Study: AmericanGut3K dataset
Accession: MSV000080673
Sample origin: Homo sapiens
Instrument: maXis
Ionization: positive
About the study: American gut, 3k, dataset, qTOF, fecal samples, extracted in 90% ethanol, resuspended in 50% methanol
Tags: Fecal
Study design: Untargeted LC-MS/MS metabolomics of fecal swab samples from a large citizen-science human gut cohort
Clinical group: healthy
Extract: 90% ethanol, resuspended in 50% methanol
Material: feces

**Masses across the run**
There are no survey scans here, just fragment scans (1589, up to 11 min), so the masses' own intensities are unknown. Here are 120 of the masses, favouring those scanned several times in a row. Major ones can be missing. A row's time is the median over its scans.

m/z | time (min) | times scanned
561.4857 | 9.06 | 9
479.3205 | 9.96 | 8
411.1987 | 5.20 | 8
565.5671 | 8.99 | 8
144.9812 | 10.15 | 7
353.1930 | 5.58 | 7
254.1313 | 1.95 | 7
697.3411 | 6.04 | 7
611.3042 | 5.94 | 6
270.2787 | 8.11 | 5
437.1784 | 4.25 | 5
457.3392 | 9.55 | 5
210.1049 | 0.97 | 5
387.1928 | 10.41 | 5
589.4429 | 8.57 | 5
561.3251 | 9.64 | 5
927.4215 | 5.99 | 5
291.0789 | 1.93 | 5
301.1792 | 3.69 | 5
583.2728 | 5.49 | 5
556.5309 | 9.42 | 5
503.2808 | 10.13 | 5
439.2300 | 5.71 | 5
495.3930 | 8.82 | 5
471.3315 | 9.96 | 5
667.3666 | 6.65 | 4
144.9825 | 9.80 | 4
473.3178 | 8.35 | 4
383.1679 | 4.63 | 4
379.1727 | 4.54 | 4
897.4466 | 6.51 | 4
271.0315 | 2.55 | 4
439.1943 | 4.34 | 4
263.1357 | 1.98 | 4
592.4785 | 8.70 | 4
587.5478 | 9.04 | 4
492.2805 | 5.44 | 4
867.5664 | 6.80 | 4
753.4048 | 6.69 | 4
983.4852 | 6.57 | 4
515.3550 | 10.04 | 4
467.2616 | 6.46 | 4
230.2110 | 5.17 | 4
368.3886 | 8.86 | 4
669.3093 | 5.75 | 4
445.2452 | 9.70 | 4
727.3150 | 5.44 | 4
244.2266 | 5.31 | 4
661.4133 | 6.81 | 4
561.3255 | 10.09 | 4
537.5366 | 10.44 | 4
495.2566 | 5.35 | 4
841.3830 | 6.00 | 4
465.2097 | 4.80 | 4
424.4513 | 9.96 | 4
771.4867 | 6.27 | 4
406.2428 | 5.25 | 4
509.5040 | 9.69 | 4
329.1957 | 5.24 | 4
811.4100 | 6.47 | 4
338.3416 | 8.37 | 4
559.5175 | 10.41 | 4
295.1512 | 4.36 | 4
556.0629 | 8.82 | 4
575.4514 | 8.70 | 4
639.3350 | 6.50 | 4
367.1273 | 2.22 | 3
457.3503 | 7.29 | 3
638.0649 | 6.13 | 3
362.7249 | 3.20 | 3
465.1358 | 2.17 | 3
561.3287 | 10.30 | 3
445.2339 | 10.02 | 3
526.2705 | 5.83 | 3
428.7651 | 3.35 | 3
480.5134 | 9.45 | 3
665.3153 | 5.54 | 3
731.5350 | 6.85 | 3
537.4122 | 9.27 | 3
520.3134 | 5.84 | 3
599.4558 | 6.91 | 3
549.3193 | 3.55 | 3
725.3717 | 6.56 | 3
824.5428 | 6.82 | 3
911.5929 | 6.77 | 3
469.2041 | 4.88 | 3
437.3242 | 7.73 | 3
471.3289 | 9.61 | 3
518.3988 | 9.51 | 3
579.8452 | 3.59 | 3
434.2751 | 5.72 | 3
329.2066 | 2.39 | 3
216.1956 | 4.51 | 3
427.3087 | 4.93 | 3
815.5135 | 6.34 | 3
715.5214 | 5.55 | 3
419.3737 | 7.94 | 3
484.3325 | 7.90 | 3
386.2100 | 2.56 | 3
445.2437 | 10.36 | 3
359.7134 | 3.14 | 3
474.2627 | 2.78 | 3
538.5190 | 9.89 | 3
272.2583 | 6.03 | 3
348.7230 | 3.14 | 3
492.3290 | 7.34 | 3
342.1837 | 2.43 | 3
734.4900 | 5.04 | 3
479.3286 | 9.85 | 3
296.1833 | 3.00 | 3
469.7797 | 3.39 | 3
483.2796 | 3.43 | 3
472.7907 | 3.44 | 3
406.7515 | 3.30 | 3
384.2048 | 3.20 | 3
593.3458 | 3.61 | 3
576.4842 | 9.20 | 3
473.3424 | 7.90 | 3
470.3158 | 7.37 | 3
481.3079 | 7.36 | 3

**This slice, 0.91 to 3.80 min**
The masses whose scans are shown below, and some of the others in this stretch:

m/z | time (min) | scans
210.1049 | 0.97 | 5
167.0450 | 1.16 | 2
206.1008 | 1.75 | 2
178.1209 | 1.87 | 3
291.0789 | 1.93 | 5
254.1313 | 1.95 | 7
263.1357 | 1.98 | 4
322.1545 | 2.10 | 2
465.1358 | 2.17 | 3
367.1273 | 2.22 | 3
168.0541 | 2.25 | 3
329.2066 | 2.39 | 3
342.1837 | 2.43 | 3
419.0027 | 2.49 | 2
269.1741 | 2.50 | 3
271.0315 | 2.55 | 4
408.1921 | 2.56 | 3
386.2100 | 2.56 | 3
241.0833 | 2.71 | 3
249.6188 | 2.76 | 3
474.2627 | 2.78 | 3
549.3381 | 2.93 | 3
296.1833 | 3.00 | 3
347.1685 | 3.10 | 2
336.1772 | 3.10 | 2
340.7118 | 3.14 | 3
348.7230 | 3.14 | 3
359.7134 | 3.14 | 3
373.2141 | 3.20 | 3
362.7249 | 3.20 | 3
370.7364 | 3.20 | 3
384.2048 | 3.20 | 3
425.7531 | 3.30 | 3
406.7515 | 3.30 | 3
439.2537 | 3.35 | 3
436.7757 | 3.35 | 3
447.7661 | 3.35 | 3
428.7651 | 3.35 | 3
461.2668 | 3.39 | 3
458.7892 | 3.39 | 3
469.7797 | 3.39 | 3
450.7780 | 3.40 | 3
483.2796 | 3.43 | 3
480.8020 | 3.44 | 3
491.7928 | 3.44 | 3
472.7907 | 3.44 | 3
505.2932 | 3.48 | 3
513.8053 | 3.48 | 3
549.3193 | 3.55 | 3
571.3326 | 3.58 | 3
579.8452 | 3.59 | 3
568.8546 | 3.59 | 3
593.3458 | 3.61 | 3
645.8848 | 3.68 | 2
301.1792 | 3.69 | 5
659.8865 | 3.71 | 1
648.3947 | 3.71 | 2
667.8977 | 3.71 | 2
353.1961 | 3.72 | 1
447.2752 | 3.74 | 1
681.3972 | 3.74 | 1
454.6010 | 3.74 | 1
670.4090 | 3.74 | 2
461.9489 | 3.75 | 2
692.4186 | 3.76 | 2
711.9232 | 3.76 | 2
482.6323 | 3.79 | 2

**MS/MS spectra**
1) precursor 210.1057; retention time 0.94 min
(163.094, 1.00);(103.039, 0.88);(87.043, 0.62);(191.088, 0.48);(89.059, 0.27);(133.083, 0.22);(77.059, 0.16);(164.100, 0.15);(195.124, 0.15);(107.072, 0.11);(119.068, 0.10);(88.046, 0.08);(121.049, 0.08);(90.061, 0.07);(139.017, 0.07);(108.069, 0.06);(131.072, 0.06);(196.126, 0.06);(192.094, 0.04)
No confident match or formula.

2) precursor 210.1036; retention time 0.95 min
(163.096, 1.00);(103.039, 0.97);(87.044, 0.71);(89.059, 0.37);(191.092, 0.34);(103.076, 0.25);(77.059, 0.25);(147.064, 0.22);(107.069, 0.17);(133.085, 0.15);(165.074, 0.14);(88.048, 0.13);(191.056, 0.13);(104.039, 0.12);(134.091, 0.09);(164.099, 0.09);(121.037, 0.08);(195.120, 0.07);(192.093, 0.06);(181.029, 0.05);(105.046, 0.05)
Not annotated.

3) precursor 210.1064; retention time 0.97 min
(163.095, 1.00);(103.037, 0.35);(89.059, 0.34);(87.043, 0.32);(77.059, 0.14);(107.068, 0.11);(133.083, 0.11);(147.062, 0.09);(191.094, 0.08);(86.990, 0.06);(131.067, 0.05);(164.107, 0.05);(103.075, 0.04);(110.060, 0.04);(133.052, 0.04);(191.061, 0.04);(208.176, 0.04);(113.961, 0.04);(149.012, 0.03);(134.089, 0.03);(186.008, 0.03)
Small ions: 77.059 C3H9O2+.

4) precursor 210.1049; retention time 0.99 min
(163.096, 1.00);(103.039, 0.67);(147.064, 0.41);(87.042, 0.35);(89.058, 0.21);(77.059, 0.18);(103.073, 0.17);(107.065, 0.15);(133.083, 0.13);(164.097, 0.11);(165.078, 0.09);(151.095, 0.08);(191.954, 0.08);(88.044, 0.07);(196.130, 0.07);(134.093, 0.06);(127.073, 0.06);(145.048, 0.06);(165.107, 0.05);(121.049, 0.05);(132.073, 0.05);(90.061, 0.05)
No annotation.

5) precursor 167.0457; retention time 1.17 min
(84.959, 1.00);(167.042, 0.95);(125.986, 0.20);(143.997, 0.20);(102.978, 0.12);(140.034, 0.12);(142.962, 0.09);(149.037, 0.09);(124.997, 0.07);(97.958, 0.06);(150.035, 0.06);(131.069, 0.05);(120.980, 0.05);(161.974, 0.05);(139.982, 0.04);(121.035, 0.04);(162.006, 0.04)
Precursor loses HCN to 140.034. Small ions: 140.034 C6H6NO3+.

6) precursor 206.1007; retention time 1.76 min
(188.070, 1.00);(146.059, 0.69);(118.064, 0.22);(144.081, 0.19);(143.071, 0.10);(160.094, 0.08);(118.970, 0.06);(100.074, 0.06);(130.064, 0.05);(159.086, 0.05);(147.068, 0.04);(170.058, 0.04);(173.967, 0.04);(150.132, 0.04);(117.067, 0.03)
Tentatively Tryptophan, NC(Cc1c[nH]c2ccccc12)C(=O)O (C11H12N2O2, [M+H]+). What was isolated is the M+1 isotope of that ion. Confidence 0.70.

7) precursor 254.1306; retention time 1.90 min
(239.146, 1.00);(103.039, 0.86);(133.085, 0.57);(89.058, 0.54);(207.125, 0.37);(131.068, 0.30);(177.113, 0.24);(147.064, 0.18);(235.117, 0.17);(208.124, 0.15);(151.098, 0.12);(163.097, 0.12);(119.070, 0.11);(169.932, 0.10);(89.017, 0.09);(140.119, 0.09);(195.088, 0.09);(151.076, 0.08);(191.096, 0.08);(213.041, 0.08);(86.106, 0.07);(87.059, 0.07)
Precursor loses CH2O2 to 208.124.

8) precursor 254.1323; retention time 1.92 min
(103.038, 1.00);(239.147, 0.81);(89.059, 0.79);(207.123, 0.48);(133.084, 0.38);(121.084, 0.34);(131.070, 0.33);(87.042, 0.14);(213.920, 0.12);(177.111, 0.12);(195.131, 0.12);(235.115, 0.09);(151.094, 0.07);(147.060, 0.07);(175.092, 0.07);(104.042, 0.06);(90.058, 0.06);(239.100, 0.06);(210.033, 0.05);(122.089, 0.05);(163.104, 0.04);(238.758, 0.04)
Probably not a sample metabolite as such: magnesium adduct ion, MgC8H21N3O3Na+. Confidence 0.52.

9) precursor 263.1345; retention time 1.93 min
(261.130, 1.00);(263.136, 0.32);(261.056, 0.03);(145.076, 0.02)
Ion formula probably C12H20N2NaO3+. This ion alone may not settle the call.

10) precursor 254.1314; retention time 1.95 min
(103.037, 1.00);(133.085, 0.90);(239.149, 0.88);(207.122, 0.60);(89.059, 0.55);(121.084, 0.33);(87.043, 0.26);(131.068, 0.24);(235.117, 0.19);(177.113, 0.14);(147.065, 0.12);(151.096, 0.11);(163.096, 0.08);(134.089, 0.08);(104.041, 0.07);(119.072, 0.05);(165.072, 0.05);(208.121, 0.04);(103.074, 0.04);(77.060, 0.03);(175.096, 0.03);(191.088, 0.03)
Probably not a sample metabolite as such: magnesium adduct ion, MgC8H21N3O3Na+. Confidence 0.52.

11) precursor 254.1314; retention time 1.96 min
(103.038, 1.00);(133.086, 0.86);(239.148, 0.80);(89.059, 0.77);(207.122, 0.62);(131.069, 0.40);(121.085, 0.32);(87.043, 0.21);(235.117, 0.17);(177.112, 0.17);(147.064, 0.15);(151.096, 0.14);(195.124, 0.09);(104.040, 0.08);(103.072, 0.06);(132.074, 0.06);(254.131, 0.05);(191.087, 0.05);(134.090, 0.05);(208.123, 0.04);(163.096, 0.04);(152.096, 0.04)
No confident match or formula.

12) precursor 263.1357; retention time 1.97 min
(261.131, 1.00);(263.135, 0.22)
Ion formula probably C12H20N2NaO3+. This ion alone may not settle the call.

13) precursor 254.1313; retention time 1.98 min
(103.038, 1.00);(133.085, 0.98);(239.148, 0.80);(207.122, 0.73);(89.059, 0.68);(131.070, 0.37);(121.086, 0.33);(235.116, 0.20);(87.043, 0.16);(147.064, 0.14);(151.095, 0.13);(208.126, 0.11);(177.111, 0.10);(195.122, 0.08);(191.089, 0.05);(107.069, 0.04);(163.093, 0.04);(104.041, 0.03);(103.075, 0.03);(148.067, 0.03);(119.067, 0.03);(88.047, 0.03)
No annotation.

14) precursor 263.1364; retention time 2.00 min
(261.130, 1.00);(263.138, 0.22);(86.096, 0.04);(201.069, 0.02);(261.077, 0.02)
Ion formula probably C12H20N2NaO3+. This ion alone may not settle the call.

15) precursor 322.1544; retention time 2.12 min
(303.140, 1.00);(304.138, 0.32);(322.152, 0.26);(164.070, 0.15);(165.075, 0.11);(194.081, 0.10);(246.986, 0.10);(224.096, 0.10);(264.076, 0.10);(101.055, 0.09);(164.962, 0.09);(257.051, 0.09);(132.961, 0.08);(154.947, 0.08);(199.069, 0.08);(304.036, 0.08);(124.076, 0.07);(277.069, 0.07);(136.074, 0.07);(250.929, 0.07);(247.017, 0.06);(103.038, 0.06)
Ion formula probably C19H20N3O2+. This scan alone may not settle the call.

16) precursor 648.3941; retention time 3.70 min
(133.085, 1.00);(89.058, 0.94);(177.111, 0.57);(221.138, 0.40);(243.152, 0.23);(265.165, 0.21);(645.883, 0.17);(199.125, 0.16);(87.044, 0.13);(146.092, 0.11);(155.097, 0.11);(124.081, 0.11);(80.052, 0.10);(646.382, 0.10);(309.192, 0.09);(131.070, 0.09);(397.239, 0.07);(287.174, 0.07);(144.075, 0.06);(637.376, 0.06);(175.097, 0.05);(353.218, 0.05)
Ion formula probably C32H58NO12+. This scan alone may not settle the call. Confidence 0.78.
Fragment ions:
  87.044: C4H7O2+
  131.070: C6H11O3+
  133.085: C6H13O3+
  175.097: C8H15O4+
  221.138: C10H21O5+
  265.165: C12H25O6+
  353.218: C16H33O8+

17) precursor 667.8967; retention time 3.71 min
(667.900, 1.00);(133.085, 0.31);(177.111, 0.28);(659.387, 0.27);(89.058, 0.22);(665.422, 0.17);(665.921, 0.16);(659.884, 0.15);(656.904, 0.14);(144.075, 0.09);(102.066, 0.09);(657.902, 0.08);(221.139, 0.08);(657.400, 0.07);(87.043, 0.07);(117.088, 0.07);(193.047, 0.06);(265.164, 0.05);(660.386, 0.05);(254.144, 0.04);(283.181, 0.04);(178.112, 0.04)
Small ions: 89.058 C4H9O2+, 87.043 C4H7O2+.

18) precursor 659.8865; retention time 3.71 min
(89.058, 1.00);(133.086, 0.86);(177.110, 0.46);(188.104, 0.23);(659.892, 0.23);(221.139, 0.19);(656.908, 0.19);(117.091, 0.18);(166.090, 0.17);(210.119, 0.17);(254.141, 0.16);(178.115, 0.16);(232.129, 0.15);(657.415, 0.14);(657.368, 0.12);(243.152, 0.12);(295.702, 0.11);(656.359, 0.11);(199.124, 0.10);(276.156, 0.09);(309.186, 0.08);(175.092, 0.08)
Small ions: 133.086 C6H13O3+, 117.091 C6H13O2+.

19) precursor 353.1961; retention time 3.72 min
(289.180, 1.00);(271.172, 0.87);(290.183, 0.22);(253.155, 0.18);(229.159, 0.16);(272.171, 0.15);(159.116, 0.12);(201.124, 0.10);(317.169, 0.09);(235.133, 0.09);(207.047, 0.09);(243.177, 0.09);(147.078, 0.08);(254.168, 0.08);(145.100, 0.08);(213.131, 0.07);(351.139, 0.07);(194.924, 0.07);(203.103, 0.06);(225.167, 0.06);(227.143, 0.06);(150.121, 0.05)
Likely formula C19H28O6 ([M+H]+, ion C19H29O6+).

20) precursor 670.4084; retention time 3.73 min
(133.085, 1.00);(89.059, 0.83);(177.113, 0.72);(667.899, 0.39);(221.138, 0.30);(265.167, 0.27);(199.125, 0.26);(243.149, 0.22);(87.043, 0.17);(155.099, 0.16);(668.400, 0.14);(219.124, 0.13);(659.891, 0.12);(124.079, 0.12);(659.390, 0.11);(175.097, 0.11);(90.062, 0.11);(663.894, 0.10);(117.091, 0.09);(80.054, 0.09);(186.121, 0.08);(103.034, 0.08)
Candidate ion formulas, none certain: C35H61NO9P+, score 0.15. Small ions: 117.091 C6H13O2+, 89.059 C4H9O2+, 87.043 C4H7O2+.

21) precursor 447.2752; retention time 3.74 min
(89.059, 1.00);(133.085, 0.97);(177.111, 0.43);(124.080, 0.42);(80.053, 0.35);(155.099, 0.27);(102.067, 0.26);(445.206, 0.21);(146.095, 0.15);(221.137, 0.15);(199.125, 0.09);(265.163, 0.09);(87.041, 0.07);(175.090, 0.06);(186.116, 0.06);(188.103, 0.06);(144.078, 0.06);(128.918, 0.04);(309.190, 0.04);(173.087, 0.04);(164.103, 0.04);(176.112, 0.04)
Ion formula probably C26H39O6+. This ion alone may not settle the call. Confidence 0.72.
Fragment ions:
  265.163: C12H25O6+

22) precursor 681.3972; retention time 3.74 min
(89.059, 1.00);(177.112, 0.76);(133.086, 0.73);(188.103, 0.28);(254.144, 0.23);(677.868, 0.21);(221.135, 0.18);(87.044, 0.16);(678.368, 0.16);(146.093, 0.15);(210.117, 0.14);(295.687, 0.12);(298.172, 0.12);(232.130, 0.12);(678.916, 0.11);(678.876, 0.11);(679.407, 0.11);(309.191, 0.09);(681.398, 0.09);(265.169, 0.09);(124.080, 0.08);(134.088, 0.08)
Small ions: 133.086 C6H13O3+, 89.059 C4H9O2+, 87.044 C4H7O2+.

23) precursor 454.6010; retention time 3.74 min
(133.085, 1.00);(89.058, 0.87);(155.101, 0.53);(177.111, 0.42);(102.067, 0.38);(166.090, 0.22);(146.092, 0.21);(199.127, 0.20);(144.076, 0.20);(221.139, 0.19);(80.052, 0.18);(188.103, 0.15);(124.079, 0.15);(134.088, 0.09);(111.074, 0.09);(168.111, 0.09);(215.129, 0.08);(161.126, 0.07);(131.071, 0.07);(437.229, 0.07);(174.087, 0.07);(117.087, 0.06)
Small ions: 174.087 C6H12N3O3+, 146.092 C5H12N3O2+, 144.076 C5H10N3O2+.

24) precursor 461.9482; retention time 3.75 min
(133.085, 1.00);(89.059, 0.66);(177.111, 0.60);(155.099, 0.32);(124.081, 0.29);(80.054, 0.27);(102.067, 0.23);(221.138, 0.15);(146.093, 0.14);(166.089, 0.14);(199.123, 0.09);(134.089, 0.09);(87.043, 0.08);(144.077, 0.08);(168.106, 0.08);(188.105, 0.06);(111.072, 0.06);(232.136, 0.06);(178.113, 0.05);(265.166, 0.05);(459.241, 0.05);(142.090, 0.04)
Small ions: 89.059 C4H9O2+, 87.043 C4H7O2+.

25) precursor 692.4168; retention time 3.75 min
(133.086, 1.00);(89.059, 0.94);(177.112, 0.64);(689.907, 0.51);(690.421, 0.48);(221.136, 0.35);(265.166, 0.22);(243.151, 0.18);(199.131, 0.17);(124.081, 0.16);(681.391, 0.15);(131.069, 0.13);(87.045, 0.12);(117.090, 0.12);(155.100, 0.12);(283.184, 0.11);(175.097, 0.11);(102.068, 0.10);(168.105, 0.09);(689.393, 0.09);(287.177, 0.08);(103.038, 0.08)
Ion formula probably C34H62NO13+. This scan alone may not settle the call. Confidence 0.85.
Fragment ions:
  87.045: C4H7O2+
  89.059: C4H9O2+
  103.038: C4H7O3+
  117.090: C6H13O2+
  131.069: C6H11O3+
  133.086: C6H13O3+
  175.097: C8H15O4+
  265.166: C12H25O6+

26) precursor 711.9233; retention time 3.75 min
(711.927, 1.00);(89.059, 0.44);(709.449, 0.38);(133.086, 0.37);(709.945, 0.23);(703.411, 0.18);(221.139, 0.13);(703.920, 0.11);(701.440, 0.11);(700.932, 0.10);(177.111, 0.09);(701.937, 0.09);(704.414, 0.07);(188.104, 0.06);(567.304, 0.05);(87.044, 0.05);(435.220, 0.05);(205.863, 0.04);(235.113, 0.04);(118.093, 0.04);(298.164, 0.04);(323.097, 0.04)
Small ions: 89.059 C4H9O2+, 87.044 C4H7O2+.

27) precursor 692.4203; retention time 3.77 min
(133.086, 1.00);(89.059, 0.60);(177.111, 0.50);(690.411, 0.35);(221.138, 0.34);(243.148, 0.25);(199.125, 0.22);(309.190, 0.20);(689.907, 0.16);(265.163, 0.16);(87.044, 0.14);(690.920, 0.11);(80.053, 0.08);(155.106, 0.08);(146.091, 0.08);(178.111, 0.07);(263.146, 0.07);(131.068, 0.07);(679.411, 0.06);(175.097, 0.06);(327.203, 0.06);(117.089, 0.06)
Ion formula probably C34H62NO13+. This scan alone may not settle the call. Confidence 0.81.
Fragment ions:
  87.044: C4H7O2+
  89.059: C4H9O2+
  133.086: C6H13O3+
  155.106: C9H15O2+
  221.138: C10H21O5+
  265.163: C12H25O6+
  309.190: C14H29O7+

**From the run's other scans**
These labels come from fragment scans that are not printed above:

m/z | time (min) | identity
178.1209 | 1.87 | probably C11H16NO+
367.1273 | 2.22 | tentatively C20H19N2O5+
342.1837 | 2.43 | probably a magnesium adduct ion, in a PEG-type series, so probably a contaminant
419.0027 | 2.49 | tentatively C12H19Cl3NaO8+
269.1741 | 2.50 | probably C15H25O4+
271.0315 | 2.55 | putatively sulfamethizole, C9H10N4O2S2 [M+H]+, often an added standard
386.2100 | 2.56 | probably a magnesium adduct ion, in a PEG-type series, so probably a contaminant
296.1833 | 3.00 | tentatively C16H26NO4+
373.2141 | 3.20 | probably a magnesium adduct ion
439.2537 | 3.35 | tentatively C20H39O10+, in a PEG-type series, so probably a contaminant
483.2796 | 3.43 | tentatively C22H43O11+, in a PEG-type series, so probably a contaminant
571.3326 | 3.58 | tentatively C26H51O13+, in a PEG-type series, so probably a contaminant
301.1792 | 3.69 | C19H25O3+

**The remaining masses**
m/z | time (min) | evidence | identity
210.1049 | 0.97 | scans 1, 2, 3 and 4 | not assigned
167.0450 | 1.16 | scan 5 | not assigned
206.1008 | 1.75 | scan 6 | perhaps an isotope peak of C11H13N2O2+
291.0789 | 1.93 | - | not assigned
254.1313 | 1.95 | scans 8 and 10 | probably a magnesium adduct ion
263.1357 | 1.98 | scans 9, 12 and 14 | tentatively C12H20N2NaO3+
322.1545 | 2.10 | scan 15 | tentatively C19H20N3O2+
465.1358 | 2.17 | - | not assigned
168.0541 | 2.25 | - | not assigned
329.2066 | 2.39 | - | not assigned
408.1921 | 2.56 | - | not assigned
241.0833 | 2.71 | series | likely a PEG-type polymer or detergent, in a series 44.026 Da apart in neutral mass
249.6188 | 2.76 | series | likely a PEG-type polymer or detergent, in a series 44.026 Da apart in neutral mass
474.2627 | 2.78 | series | likely a PEG-type polymer or detergent, in a series 44.026 Da apart in neutral mass
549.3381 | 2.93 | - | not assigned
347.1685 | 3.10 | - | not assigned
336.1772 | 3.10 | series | likely a PEG-type polymer or detergent, in a series 44.026 Da apart in neutral mass
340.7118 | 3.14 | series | likely a PEG-type polymer or detergent, in a series 44.026 Da apart in neutral mass
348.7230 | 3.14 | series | likely a PEG-type polymer or detergent, in a series 44.026 Da apart in neutral mass
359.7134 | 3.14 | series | likely a PEG-type polymer or detergent, in a series 44.026 Da apart in neutral mass
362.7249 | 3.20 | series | likely a PEG-type polymer or detergent, in a series 44.026 Da apart in neutral mass
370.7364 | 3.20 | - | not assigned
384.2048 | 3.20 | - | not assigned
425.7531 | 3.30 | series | likely a PEG-type polymer or detergent, in a series 44.026 Da apart in neutral mass
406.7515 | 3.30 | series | likely a PEG-type polymer or detergent, in a series 44.026 Da apart in neutral mass
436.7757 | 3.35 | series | likely a PEG-type polymer or detergent, in a series 44.026 Da apart in neutral mass
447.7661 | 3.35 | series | likely a PEG-type polymer or detergent, in a series 44.026 Da apart in neutral mass
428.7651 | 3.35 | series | likely a PEG-type polymer or detergent, in a series 44.026 Da apart in neutral mass
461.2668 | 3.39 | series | likely a PEG-type polymer or detergent, in a series 44.026 Da apart in neutral mass
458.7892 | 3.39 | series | likely a PEG-type polymer or detergent, in a series 44.026 Da apart in neutral mass
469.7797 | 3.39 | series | likely a PEG-type polymer or detergent, in a series 44.026 Da apart in neutral mass
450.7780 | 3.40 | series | likely a PEG-type polymer or detergent, in a series 44.026 Da apart in neutral mass
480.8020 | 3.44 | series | likely a PEG-type polymer or detergent, in a series 44.026 Da apart in neutral mass
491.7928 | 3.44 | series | likely a PEG-type polymer or detergent, in a series 44.026 Da apart in neutral mass
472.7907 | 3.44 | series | likely a PEG-type polymer or detergent, in a series 44.026 Da apart in neutral mass
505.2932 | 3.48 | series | likely a PEG-type polymer or detergent, in a series 44.026 Da apart in neutral mass
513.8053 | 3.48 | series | likely a PEG-type polymer or detergent, in a series 44.026 Da apart in neutral mass
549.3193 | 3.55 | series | likely a PEG-type polymer or detergent, in a series 44.026 Da apart in neutral mass
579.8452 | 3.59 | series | likely a PEG-type polymer or detergent, in a series 44.026 Da apart in neutral mass
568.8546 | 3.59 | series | likely a PEG-type polymer or detergent, in a series 44.026 Da apart in neutral mass
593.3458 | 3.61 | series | likely a PEG-type polymer or detergent, in a series 44.026 Da apart in neutral mass
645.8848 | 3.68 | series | likely a PEG-type polymer or detergent, in a series 44.026 Da apart in neutral mass
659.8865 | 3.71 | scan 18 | not assigned
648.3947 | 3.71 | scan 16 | tentatively C32H58NO12+, in a PEG-type series, so probably a contaminant
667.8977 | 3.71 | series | likely a PEG-type polymer or detergent, in a series 44.026 Da apart in neutral mass
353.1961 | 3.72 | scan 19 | probably C19H28O6 [M+H]+
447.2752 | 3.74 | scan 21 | tentatively C26H39O6+, in a PEG-type series, so probably a contaminant
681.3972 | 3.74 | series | likely a PEG-type polymer or detergent, in a series 44.026 Da apart in neutral mass
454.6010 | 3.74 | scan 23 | not assigned
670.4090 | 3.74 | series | likely a PEG-type polymer or detergent, in a series 44.026 Da apart in neutral mass
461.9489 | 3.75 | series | likely a PEG-type polymer or detergent, in a series 44.026 Da apart in neutral mass
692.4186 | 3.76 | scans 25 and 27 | tentatively C34H62NO13+, in a PEG-type series, so probably a contaminant
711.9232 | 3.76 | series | likely a PEG-type polymer or detergent, in a series 44.026 Da apart in neutral mass
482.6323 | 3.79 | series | likely a PEG-type polymer or detergent, in a series 44.026 Da apart in neutral mass